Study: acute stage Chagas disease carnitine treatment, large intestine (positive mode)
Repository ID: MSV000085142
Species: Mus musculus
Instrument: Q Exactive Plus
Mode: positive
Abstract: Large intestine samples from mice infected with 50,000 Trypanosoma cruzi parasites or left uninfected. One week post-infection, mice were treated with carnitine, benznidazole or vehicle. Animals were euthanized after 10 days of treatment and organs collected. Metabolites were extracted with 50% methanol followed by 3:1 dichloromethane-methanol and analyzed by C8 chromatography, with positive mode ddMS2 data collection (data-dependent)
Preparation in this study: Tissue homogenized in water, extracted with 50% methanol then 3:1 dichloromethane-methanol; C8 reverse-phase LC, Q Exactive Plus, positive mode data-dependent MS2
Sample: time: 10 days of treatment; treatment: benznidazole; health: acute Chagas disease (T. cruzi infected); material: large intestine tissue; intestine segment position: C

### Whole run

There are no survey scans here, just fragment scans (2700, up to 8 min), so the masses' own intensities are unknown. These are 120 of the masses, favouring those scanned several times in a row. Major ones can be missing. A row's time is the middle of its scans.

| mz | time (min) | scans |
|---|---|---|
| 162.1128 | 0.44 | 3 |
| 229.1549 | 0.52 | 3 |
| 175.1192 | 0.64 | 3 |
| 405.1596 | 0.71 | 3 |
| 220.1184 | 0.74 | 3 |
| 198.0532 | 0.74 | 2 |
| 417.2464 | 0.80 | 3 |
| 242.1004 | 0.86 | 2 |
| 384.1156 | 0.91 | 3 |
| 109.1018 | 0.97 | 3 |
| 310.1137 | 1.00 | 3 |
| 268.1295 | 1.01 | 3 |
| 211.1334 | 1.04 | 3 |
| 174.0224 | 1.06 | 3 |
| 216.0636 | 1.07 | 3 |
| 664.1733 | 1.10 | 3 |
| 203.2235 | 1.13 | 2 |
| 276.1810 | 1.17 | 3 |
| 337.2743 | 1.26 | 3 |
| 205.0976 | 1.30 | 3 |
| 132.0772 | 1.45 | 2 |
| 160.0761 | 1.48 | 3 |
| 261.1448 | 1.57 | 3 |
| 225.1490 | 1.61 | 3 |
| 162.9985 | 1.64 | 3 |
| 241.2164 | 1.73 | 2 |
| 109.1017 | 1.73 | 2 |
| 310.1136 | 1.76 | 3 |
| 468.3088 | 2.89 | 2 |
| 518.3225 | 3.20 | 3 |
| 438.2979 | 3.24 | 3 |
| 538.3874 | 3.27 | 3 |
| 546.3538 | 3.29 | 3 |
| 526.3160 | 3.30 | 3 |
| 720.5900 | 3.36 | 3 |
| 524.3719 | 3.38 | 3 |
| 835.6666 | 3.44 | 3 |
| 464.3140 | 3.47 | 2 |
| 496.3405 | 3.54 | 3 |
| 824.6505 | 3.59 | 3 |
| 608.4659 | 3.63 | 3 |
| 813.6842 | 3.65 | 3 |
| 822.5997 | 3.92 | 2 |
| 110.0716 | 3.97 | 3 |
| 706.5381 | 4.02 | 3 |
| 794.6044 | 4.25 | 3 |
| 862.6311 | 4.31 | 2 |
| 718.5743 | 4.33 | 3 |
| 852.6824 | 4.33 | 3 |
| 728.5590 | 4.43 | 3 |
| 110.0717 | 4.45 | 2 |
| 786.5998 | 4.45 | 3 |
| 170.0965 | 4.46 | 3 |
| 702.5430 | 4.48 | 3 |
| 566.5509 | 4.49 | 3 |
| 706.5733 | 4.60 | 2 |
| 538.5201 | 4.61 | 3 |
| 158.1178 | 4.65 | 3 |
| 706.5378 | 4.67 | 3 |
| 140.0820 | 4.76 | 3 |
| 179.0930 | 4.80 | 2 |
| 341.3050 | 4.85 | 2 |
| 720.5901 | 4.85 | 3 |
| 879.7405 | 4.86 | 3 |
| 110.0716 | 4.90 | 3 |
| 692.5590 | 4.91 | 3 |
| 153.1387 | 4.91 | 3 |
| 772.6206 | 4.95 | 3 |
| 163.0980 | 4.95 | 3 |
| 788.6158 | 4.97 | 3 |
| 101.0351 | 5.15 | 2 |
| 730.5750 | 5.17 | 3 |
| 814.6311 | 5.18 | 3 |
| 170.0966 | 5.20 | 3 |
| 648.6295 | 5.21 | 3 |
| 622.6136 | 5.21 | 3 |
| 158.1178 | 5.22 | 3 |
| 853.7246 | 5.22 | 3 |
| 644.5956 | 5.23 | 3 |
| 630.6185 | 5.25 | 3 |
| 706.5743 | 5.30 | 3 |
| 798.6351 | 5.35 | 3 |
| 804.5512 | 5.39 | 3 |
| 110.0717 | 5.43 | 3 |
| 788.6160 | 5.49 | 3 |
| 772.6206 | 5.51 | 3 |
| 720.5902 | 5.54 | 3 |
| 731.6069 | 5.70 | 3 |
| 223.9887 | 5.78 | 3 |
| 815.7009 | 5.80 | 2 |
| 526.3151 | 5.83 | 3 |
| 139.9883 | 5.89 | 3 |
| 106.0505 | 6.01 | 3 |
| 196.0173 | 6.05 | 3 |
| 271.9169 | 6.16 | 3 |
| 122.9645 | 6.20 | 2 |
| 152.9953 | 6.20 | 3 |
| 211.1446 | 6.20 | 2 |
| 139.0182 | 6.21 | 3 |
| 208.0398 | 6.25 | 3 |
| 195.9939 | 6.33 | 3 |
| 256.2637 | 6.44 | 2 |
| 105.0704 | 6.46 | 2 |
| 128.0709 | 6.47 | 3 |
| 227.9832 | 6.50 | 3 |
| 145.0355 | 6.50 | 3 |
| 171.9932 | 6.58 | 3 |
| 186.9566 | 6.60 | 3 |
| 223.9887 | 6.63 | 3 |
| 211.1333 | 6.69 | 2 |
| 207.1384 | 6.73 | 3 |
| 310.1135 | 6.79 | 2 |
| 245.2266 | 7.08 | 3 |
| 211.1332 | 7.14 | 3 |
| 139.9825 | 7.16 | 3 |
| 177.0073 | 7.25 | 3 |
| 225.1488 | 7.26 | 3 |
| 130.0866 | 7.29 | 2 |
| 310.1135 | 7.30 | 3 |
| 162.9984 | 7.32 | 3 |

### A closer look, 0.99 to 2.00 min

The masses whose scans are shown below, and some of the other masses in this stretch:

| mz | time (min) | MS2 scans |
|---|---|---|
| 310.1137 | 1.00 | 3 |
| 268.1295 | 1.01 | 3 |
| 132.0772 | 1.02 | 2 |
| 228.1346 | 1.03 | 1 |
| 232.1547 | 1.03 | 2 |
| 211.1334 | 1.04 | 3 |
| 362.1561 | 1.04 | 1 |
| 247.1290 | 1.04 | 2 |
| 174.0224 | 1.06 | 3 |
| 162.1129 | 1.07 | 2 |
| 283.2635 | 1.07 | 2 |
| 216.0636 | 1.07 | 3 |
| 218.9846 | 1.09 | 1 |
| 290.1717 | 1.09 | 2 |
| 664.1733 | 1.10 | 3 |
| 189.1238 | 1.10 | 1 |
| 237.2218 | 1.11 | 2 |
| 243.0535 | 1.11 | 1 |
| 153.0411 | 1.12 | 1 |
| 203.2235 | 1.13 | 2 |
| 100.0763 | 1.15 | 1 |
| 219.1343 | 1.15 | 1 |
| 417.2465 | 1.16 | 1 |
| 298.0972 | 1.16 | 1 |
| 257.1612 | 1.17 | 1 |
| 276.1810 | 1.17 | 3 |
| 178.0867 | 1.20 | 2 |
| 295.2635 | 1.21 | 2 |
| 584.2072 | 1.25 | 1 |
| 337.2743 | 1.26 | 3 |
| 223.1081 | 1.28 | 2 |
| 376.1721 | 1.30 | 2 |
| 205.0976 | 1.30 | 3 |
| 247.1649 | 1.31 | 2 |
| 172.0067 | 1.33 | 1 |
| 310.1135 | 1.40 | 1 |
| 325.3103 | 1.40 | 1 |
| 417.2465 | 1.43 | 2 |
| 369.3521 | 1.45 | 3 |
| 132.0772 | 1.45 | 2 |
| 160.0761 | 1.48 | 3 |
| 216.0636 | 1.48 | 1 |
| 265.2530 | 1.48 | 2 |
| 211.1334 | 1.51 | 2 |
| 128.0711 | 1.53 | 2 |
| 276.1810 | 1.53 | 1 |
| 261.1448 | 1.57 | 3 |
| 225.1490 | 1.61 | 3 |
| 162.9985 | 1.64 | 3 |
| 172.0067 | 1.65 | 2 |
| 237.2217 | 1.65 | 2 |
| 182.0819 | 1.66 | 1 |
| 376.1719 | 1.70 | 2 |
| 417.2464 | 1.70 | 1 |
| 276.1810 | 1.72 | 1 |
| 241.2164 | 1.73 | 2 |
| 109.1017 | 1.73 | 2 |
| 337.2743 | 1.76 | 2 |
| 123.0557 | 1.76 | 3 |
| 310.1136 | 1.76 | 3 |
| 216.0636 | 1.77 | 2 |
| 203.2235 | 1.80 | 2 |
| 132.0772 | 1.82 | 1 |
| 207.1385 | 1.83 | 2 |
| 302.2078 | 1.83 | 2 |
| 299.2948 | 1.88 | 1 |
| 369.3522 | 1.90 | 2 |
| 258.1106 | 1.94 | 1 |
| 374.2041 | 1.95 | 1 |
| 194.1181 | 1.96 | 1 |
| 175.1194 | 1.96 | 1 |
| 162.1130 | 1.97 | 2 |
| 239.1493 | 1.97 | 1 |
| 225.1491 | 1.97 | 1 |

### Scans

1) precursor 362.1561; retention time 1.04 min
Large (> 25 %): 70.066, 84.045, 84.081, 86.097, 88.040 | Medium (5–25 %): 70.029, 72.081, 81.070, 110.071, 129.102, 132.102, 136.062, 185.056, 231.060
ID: C14H24N3O8+; most likely C14H23N3O8 as [M+H]+. No structure assigned. Confidence 0.91.
Candidates for C14H23N3O8 [M+H]+, with the chance of each: Asp-Asp-Ile, CCC(C)C(NC(=O)C(CC(=O)O)NC(=O)C(N)CC(=O)O)C(=O)O 8% | Asp-Asp-Leu, CC(C)CC(NC(=O)C(CC(=O)O)NC(=O)C(N)CC(=O)O)C(=O)O 6% | other 86%
Peak formulas, by exact mass: m/z 70.029 C3H4NO+ | m/z 70.066 C4H8N+ | m/z 72.081 C4H10N+ | m/z 81.070 C6H9+ | m/z 84.045 C4H6NO+ | m/z 84.081 C5H10N+ | m/z 86.097 C5H12N+ | m/z 88.040 C3H6NO2+ | m/z 110.071 C5H8N3+ | m/z 129.102 C6H13N2O+ | m/z 132.102 C6H14NO2+ | m/z 185.056 C7H9N2O4+

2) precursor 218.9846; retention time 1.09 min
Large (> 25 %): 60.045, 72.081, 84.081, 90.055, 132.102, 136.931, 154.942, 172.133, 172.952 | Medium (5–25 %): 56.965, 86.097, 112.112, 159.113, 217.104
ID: Reads as inorganic or metal-containing ion. This scan alone may not settle the call. Confidence 0.78.

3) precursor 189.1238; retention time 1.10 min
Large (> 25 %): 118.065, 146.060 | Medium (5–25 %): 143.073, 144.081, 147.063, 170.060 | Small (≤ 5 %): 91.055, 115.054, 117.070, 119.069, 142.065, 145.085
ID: C8H17N2O3+; most likely C8H16N2O3 as [M+H]+. No structure assigned. Much of the strong signal is not assigned to this ion.

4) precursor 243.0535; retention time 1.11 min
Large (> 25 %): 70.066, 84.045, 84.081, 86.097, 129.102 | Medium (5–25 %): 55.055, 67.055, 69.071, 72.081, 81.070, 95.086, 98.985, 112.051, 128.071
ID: Small ions: 128.071 C6H10NO2+, 112.051 C4H6N3O+, 95.086 C7H11+, 84.081 C5H10N+, 84.045 C4H6NO+, 81.070 C6H9+, 72.081 C4H10N+, 70.066 C4H8N+, 69.071 C5H9+, 67.055 C5H7+, 55.055 C4H7+. Often a marker: 84.081 (lysine or pipecolate immonium), 84.045 (glutamate or glutamine fragment), 70.066 (proline immonium); isomers are possible. Candidate ion formulas, none certain: C10H12ClN2O3+, score 0.21. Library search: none.

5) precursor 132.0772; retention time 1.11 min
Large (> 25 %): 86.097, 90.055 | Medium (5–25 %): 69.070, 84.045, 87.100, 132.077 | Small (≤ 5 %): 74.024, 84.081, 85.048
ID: The ion is C4H10N3O2+. Much of the strong signal is not assigned to this ion.

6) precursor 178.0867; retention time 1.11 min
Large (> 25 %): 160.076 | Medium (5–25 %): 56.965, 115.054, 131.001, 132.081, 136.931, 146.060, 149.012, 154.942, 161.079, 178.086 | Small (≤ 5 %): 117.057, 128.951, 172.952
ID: [M+H]+ of C10H11NO2, probably 5-Hydroxytryptophol, OCCc1c[nH]c2ccc(O)cc12. Confidence 0.82. Likely class: Indoles and derivatives.
Candidates for C10H11NO2 [M+H]+, with the chance of each: 5-Hydroxytryptophol, OCCc1c[nH]c2ccc(O)cc12 82% | other 18%
Peak formulas, by exact mass: m/z 115.054 C9H7+ loss of CH5NO2 | m/z 132.081 C9H10N+ loss of CH2O2 | m/z 146.060 C9H8NO+ loss of CH4O | m/z 160.076 C10H10NO+ loss of H2O | m/z 178.086 precursor

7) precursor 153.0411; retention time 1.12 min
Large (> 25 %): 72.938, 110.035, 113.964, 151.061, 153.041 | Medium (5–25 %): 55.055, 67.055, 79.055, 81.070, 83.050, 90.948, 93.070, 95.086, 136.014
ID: C5H5N4O2+; most likely C5H4N4O2 as [M+H]+. No structure assigned. Much of the strong signal is not assigned to this ion.

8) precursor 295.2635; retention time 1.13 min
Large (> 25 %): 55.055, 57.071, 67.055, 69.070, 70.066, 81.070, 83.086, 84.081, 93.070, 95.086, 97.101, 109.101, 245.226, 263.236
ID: Small ions: 109.101 C8H13+, 97.101 C7H13+, 95.086 C7H11+, 93.070 C7H9+, 84.081 C5H10N+, 83.086 C6H11+, 81.070 C6H9+, 70.066 C4H8N+, 69.070 C5H9+, 67.055 C5H7+, 57.071 C4H9+, 55.055 C4H7+. Often a marker: 84.081 (lysine or pipecolate immonium), 70.066 (proline immonium); isomers are possible. No formula scored well. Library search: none.

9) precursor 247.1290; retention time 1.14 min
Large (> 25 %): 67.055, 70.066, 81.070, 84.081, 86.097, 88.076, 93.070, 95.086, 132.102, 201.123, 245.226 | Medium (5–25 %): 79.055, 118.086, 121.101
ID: Tentative composition C10H19N2O5+. Confidence 0.68. Likely class: Carboxylic acids and derivatives.
Peak formulas, by exact mass: m/z 67.055 C5H7+ | m/z 70.066 C4H8N+ | m/z 79.055 C6H7+ | m/z 81.070 C6H9+ | m/z 84.081 C5H10N+ | m/z 86.097 C5H12N+ | m/z 88.076 C4H10NO+ | m/z 93.070 C7H9+ | m/z 95.086 C7H11+ | m/z 118.086 C5H12NO2+ | m/z 121.101 C9H13+ | m/z 132.102 C6H14NO2+ | m/z 201.123 C9H17N2O3+ loss of CH2O2

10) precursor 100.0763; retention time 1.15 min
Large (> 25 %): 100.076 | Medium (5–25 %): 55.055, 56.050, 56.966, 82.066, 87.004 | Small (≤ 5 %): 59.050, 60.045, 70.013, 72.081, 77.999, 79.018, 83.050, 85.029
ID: C5H10NO+; most likely C5H9NO as [M+H]+. No structure assigned. Confidence 0.75.
Peak formulas, by exact mass: m/z 55.055 C4H7+ loss of CH3NO | m/z 56.050 C3H6N+ loss of C2H4O | m/z 59.050 C3H7O+ loss of C2H3N | m/z 60.045 C2H6NO+ loss of C3H4 | m/z 72.081 C4H10N+ loss of CO | m/z 82.066 C5H8N+ loss of H2O | m/z 83.050 C5H7O+ loss of NH3 | m/z 100.076 precursor

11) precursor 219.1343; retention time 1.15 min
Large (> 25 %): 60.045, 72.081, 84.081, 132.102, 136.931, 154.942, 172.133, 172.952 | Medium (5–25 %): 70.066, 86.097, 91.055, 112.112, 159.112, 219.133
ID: C9H19N2O4+; most likely C9H18N2O4 as [M+H]+. No structure assigned.

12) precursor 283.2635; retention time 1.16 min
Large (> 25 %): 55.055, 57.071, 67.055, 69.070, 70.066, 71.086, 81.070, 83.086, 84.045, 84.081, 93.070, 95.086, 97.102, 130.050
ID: Small ions: 97.102 C7H13+, 95.086 C7H11+, 83.086 C6H11+, 81.070 C6H9+, 71.086 C5H11+, 70.066 C4H8N+, 69.070 C5H9+, 67.055 C5H7+, 57.071 C4H9+, 55.055 C4H7+. Often a marker: 70.066 (proline immonium); isomers are possible. No formula scored well. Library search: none.

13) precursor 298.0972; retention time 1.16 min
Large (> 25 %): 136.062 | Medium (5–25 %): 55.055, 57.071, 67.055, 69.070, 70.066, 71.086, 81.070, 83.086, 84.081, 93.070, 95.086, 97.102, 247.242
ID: [M+H]+ of C11H15N5O3S, probably 5'-methylthioadenosine, CSCC1OC(n2cnc3c(N)ncnc32)C(O)C1O. Confidence 0.80. Likely class: 5'-deoxyribonucleosides.
Candidates for C11H15N5O3S [M+H]+, with the chance of each: 5'-methylthioadenosine, CSCC1OC(n2cnc3c(N)ncnc32)C(O)C1O 80% | other 20%
Peak formulas, by exact mass: m/z 55.055 C4H7+ | m/z 57.071 C4H9+ | m/z 67.055 C5H7+ | m/z 69.070 C5H9+ | m/z 70.066 C4H8N+ | m/z 71.086 C5H11+ | m/z 81.070 C6H9+ | m/z 83.086 C6H11+ | m/z 84.081 C5H10N+ | m/z 93.070 C7H9+ | m/z 95.086 C7H11+ | m/z 97.102 C7H13+ | m/z 136.062 C5H6N5+ protonated adenine

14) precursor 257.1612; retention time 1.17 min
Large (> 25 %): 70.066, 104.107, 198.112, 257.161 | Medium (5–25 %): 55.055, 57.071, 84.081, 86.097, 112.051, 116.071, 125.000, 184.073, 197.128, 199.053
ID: Tentative composition C11H21N4O3+. The call may need more than this one scan. Confidence 0.75.
Candidates for C11H20N4O3 [M+H]+, with the chance of each: N=C(N)NCCCCC(=O)N1CCCC1C(=O)O (in silico) 15% | other 85%
Peak formulas, by exact mass: m/z 55.055 C4H7+ | m/z 57.071 C4H9+ | m/z 70.066 C4H8N+ | m/z 84.081 C5H10N+ | m/z 86.097 C5H12N+ | m/z 104.107 C5H14NO+ | m/z 112.051 C4H6N3O+ | m/z 116.071 C5H10NO2+ | m/z 197.128 C10H17N2O2+ loss of CH4N2O | m/z 198.112 C10H16NO3+ loss of CH5N3 | m/z 257.161 precursor

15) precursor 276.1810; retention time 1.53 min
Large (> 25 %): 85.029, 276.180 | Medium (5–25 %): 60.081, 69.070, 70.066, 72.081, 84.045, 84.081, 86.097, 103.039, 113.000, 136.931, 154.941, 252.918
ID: Level 3: CAR 6:0;O | C13H25NO5 | [M+H]+.
Peak formulas, by exact mass: m/z 60.081 C3H10N+ | m/z 69.070 C5H9+ | m/z 70.066 C4H8N+ | m/z 72.081 C4H10N+ | m/z 84.045 C4H6NO+ | m/z 84.081 C5H10N+ | m/z 85.029 C4H5O2+ | m/z 86.097 C5H12N+ | m/z 103.039 C4H7O3+ | m/z 276.180 precursor

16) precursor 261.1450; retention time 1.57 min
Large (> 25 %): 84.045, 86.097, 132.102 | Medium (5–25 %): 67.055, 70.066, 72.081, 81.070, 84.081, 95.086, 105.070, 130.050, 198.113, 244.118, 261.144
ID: Tentative: gamma-Glutamylleucine (C11H20N2O5, [M+H]+), CC(C)CC(N=C(O)CCC(N)C(=O)O)C(=O)O, or a close isomer.
Peak formulas, by exact mass: m/z 84.045 C4H6NO+ | m/z 86.097 C5H12N+ | m/z 130.050 C5H8NO3+ | m/z 132.102 C6H14NO2+ | m/z 198.113 C10H16NO3+ loss of CH5NO2 | m/z 244.118 C11H18NO5+ loss of NH3 | m/z 261.144 precursor

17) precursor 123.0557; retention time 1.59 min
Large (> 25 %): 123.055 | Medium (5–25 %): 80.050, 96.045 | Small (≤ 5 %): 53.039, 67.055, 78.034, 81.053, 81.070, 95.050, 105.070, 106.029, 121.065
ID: Level 2: Nicotinamide | C6H6N2O | [M+H]+ | NC(=O)c1cccnc1 The isomer Isonicotinamide (NC(=O)c1ccncc1) fits about as well. Compound class: Organoheterocyclic compounds / Pyridines and derivatives.
Peak formulas, by exact mass: m/z 53.039 C4H5+ loss of C2H2N2O | m/z 78.034 C5H4N+ loss of CH3NO | m/z 80.050 C5H6N+ loss of HNCO | m/z 96.045 C5H6NO+ loss of HCN | m/z 106.029 C6H4NO+ loss of NH3 | m/z 123.055 precursor

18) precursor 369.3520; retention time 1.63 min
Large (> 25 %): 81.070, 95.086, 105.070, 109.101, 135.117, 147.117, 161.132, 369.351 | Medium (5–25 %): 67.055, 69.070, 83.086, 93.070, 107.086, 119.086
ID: Precursor ion composition C27H45+; no structure assigned.
Peak formulas, by exact mass: m/z 67.055 C5H7+ | m/z 69.070 C5H9+ | m/z 81.070 C6H9+ | m/z 83.086 C6H11+ | m/z 93.070 C7H9+ | m/z 95.086 C7H11+ | m/z 105.070 C8H9+ | m/z 107.086 C8H11+ | m/z 109.101 C8H13+ | m/z 119.086 C9H11+ | m/z 135.117 C10H15+ | m/z 147.117 C11H15+ | m/z 161.132 C12H17+ | m/z 369.351 precursor

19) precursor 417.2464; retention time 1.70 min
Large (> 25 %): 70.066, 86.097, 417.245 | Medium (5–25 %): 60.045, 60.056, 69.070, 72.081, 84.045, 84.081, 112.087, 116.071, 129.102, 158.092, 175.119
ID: C17H33N6O6+; most likely C17H32N6O6 as [M+H]+. No structure assigned. Confidence 0.98. Likely class: Polypeptides.
Peak formulas, by exact mass: m/z 60.045 C2H6NO+ | m/z 69.070 C5H9+ | m/z 70.066 C4H8N+ | m/z 72.081 C4H10N+ | m/z 84.045 C4H6NO+ | m/z 84.081 C5H10N+ | m/z 86.097 C5H12N+ | m/z 112.087 C5H10N3+ | m/z 116.071 C5H10NO2+ | m/z 129.102 C6H13N2O+ | m/z 175.119 C6H15N4O2+ | m/z 417.245 precursor

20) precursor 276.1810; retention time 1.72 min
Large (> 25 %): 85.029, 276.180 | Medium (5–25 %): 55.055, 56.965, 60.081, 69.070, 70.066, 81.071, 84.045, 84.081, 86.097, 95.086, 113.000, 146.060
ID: Lipid: CAR 6:0;O (C13H25NO5, [M+H]+). Only the carbons, unsaturation and extra oxygens of the chain are known.
Peak formulas, by exact mass: m/z 55.055 C4H7+ | m/z 60.081 C3H10N+ | m/z 69.070 C5H9+ | m/z 70.066 C4H8N+ | m/z 81.071 C6H9+ | m/z 84.045 C4H6NO+ | m/z 84.081 C5H10N+ | m/z 85.029 C4H5O2+ | m/z 86.097 C5H12N+ | m/z 95.086 C7H11+ | m/z 146.060 C9H8NO+ | m/z 276.180 precursor

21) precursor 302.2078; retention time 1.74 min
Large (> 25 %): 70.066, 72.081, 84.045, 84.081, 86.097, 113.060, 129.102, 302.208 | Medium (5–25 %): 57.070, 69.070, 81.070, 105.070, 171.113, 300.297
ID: C14H28N3O4+; most likely C14H27N3O4 as [M+H]+. No structure assigned. Confidence 0.94.
Peak formulas, by exact mass: m/z 57.070 C4H9+ | m/z 69.070 C5H9+ | m/z 70.066 C4H8N+ | m/z 72.081 C4H10N+ | m/z 81.070 C6H9+ | m/z 84.045 C4H6NO+ | m/z 84.081 C5H10N+ | m/z 86.097 C5H12N+ | m/z 105.070 C8H9+ | m/z 113.060 C6H9O2+ | m/z 129.102 C6H13N2O+ | m/z 171.113 C8H15N2O2+ | m/z 302.208 precursor

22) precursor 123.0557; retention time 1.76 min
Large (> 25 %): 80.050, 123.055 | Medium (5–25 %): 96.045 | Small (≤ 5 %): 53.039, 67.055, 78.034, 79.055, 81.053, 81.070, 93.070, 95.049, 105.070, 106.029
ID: Neutral formula C6H6N2O ([M+H]+); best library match Nicotinamide, SMILES NC(=O)c1cccnc1.
Peak formulas, by exact mass: m/z 53.039 C4H5+ loss of C2H2N2O | m/z 78.034 C5H4N+ loss of CH3NO | m/z 80.050 C5H6N+ loss of HNCO | m/z 96.045 C5H6NO+ loss of HCN | m/z 106.029 C6H4NO+ loss of NH3 | m/z 123.055 precursor

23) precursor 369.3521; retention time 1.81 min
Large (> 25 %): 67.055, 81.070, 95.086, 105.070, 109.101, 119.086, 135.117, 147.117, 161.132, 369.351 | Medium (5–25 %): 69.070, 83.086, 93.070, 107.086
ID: The ion is best explained as C27H45+.
Peak formulas, by exact mass: m/z 67.055 C5H7+ | m/z 69.070 C5H9+ | m/z 81.070 C6H9+ | m/z 83.086 C6H11+ | m/z 93.070 C7H9+ | m/z 95.086 C7H11+ | m/z 105.070 C8H9+ | m/z 107.086 C8H11+ | m/z 109.101 C8H13+ | m/z 119.086 C9H11+ | m/z 135.117 C10H15+ | m/z 147.117 C11H15+ | m/z 161.132 C12H17+ | m/z 369.351 precursor

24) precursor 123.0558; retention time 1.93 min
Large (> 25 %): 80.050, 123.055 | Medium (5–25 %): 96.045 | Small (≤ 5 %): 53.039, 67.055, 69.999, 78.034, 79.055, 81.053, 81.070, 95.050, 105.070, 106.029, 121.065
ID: C6H6N2O, seen as [M+H]+. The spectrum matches Nicotinamide, c1ccncc1C(N)=O (MSI level 2). Alternative with the same formula: Isonicotinamide (NC(=O)c1ccncc1). Compound class: Pyridines and derivatives.
Peak formulas, by exact mass: m/z 53.039 C4H5+ loss of C2H2N2O | m/z 78.034 C5H4N+ loss of CH3NO | m/z 80.050 C5H6N+ loss of HNCO | m/z 96.045 C5H6NO+ loss of HCN | m/z 106.029 C6H4NO+ loss of NH3 | m/z 123.055 precursor

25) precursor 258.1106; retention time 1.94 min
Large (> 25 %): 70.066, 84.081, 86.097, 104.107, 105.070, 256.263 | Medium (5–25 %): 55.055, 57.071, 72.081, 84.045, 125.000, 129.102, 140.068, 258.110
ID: The ion is C8H21NO6P+. Confidence 0.92.
Peak formulas, by exact mass: m/z 55.055 C4H7+ | m/z 57.071 C4H9+ | m/z 70.066 C4H8N+ | m/z 72.081 C4H10N+ | m/z 84.045 C4H6NO+ | m/z 84.081 C5H10N+ | m/z 86.097 C5H12N+ | m/z 104.107 C5H14NO+ | m/z 105.070 C8H9+ | m/z 125.000 C2H6O4P+ | m/z 258.110 precursor

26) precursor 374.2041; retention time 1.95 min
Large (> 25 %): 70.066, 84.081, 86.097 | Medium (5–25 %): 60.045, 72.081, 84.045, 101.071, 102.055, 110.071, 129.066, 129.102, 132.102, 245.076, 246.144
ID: Tentative composition C15H28N5O6+. The call may need more than this one scan. Confidence 0.54.
Peak formulas, by exact mass: m/z 60.045 C2H6NO+ | m/z 70.066 C4H8N+ | m/z 72.081 C4H10N+ | m/z 84.045 C4H6NO+ | m/z 84.081 C5H10N+ | m/z 86.097 C5H12N+ | m/z 101.071 C4H9N2O+ | m/z 102.055 C4H8NO2+ | m/z 110.071 C5H8N3+ | m/z 129.066 C5H9N2O2+ | m/z 129.102 C6H13N2O+ | m/z 132.102 C6H14NO2+ | m/z 246.144 C10H20N3O4+

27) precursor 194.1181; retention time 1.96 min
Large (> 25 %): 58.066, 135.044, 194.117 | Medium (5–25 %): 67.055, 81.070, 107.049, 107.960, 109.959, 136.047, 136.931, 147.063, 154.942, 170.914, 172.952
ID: C11H16NO2+; most likely C11H15NO2 as [M+H]+. No structure assigned. Confidence 0.76.
Peak formulas, by exact mass: m/z 58.066 C3H8N+ | m/z 67.055 C5H7+ | m/z 81.070 C6H9+ | m/z 107.049 C7H7O+ loss of C4H9NO | m/z 135.044 C8H7O2+ loss of C3H9N | m/z 194.117 precursor

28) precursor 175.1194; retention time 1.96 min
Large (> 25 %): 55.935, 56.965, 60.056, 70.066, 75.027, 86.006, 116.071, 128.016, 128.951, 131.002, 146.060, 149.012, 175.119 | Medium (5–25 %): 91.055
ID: Tentatively Arginine, NC(N)=NCCCC(N)C(=O)O or a related isomer (C6H14N4O2, [M+H]+). Much of the strong signal is not assigned to this ion.

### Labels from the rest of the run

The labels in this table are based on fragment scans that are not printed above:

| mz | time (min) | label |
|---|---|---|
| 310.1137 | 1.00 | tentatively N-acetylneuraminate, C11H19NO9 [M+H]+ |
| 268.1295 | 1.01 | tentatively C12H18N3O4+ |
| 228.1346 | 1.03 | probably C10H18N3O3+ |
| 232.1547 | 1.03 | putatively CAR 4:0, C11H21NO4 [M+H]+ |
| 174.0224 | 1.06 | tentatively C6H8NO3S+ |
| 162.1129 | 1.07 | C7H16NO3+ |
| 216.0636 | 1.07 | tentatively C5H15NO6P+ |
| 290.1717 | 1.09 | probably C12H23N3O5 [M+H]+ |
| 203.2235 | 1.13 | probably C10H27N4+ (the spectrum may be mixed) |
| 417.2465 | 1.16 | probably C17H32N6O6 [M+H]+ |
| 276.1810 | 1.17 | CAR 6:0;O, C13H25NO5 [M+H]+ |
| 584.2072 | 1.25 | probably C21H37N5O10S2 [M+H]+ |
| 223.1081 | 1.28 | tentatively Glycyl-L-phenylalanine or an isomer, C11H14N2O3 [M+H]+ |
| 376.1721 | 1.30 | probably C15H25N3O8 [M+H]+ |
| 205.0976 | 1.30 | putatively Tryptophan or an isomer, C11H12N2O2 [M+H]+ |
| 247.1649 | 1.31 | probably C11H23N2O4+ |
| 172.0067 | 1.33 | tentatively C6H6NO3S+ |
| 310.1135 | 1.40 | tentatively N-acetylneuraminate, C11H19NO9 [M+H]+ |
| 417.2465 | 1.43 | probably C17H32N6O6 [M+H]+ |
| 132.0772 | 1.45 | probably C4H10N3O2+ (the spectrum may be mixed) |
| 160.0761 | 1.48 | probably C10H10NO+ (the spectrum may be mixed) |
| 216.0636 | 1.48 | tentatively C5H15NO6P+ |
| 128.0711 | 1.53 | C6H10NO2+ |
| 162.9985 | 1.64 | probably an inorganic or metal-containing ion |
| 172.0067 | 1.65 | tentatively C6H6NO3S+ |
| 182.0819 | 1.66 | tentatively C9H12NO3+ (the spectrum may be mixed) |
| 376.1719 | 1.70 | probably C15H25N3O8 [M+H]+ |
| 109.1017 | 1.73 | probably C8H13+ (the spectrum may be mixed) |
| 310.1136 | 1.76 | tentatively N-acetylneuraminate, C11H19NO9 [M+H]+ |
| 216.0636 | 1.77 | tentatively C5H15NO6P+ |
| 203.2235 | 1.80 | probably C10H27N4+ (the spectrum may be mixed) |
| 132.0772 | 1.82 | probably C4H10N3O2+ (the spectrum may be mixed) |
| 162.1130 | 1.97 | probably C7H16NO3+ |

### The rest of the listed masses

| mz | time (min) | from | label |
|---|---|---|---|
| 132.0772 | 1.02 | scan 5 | probably C4H10N3O2+ (the spectrum may be mixed) |
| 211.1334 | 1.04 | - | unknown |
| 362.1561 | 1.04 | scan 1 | probably C14H23N3O8 [M+H]+ |
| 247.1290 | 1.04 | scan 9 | tentatively C10H19N2O5+ |
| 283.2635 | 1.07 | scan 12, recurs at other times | unknown (perhaps background, or a peak's tail) |
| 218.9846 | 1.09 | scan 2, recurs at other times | probably an inorganic or metal-containing ion (perhaps background, or a peak's tail) |
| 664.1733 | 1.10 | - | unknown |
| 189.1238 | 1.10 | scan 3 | probably C8H16N2O3 [M+H]+ (the spectrum may be mixed) |
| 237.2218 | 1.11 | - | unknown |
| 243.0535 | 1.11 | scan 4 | unknown |
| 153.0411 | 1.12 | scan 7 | probably C5H4N4O2 [M+H]+ (the spectrum may be mixed) |
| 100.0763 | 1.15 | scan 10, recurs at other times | probably C5H9NO [M+H]+ (perhaps background, or a peak's tail) |
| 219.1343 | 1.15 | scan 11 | probably C9H18N2O4 [M+H]+ |
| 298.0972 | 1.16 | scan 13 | likely 5'-methylthioadenosine, C11H15N5O3S [M+H]+ |
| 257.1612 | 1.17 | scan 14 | tentatively C11H21N4O3+ |
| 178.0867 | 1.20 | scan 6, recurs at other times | likely 5-Hydroxytryptophol, C10H11NO2 [M+H]+ (perhaps background, or a peak's tail) |
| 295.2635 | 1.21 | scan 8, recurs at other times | unknown (perhaps background, or a peak's tail) |
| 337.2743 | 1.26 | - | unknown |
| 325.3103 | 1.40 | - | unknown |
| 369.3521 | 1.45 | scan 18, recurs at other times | C27H45+ (perhaps background, or a peak's tail) |
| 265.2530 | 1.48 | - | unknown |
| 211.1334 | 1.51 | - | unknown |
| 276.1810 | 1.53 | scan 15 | CAR 6:0;O, C13H25NO5 [M+H]+ |
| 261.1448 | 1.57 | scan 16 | tentatively gamma-Glutamylleucine or an isomer, C11H20N2O5 [M+H]+ |
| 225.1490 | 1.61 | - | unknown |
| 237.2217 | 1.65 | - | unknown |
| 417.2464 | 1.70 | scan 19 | probably C17H32N6O6 [M+H]+ |
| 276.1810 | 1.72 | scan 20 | CAR 6:0;O, C13H25NO5 [M+H]+ |
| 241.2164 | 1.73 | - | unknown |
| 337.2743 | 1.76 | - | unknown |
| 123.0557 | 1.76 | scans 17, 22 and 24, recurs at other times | putatively Nicotinamide or an isomer, C6H6N2O [M+H]+ (perhaps background, or a peak's tail) |
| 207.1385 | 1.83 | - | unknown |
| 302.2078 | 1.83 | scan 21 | probably C14H27N3O4 [M+H]+ |
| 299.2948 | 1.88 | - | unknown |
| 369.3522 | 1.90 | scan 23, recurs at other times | C27H45+ (perhaps background, or a peak's tail) |
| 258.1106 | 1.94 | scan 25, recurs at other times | C8H21NO6P+ (perhaps background, or a peak's tail) |
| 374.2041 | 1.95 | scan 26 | tentatively C15H28N5O6+ |
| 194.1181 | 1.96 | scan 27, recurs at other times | probably C11H15NO2 [M+H]+ (perhaps background, or a peak's tail) |
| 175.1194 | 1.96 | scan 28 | tentatively Arginine or an isomer, C6H14N4O2 [M+H]+ (the spectrum may be mixed) |
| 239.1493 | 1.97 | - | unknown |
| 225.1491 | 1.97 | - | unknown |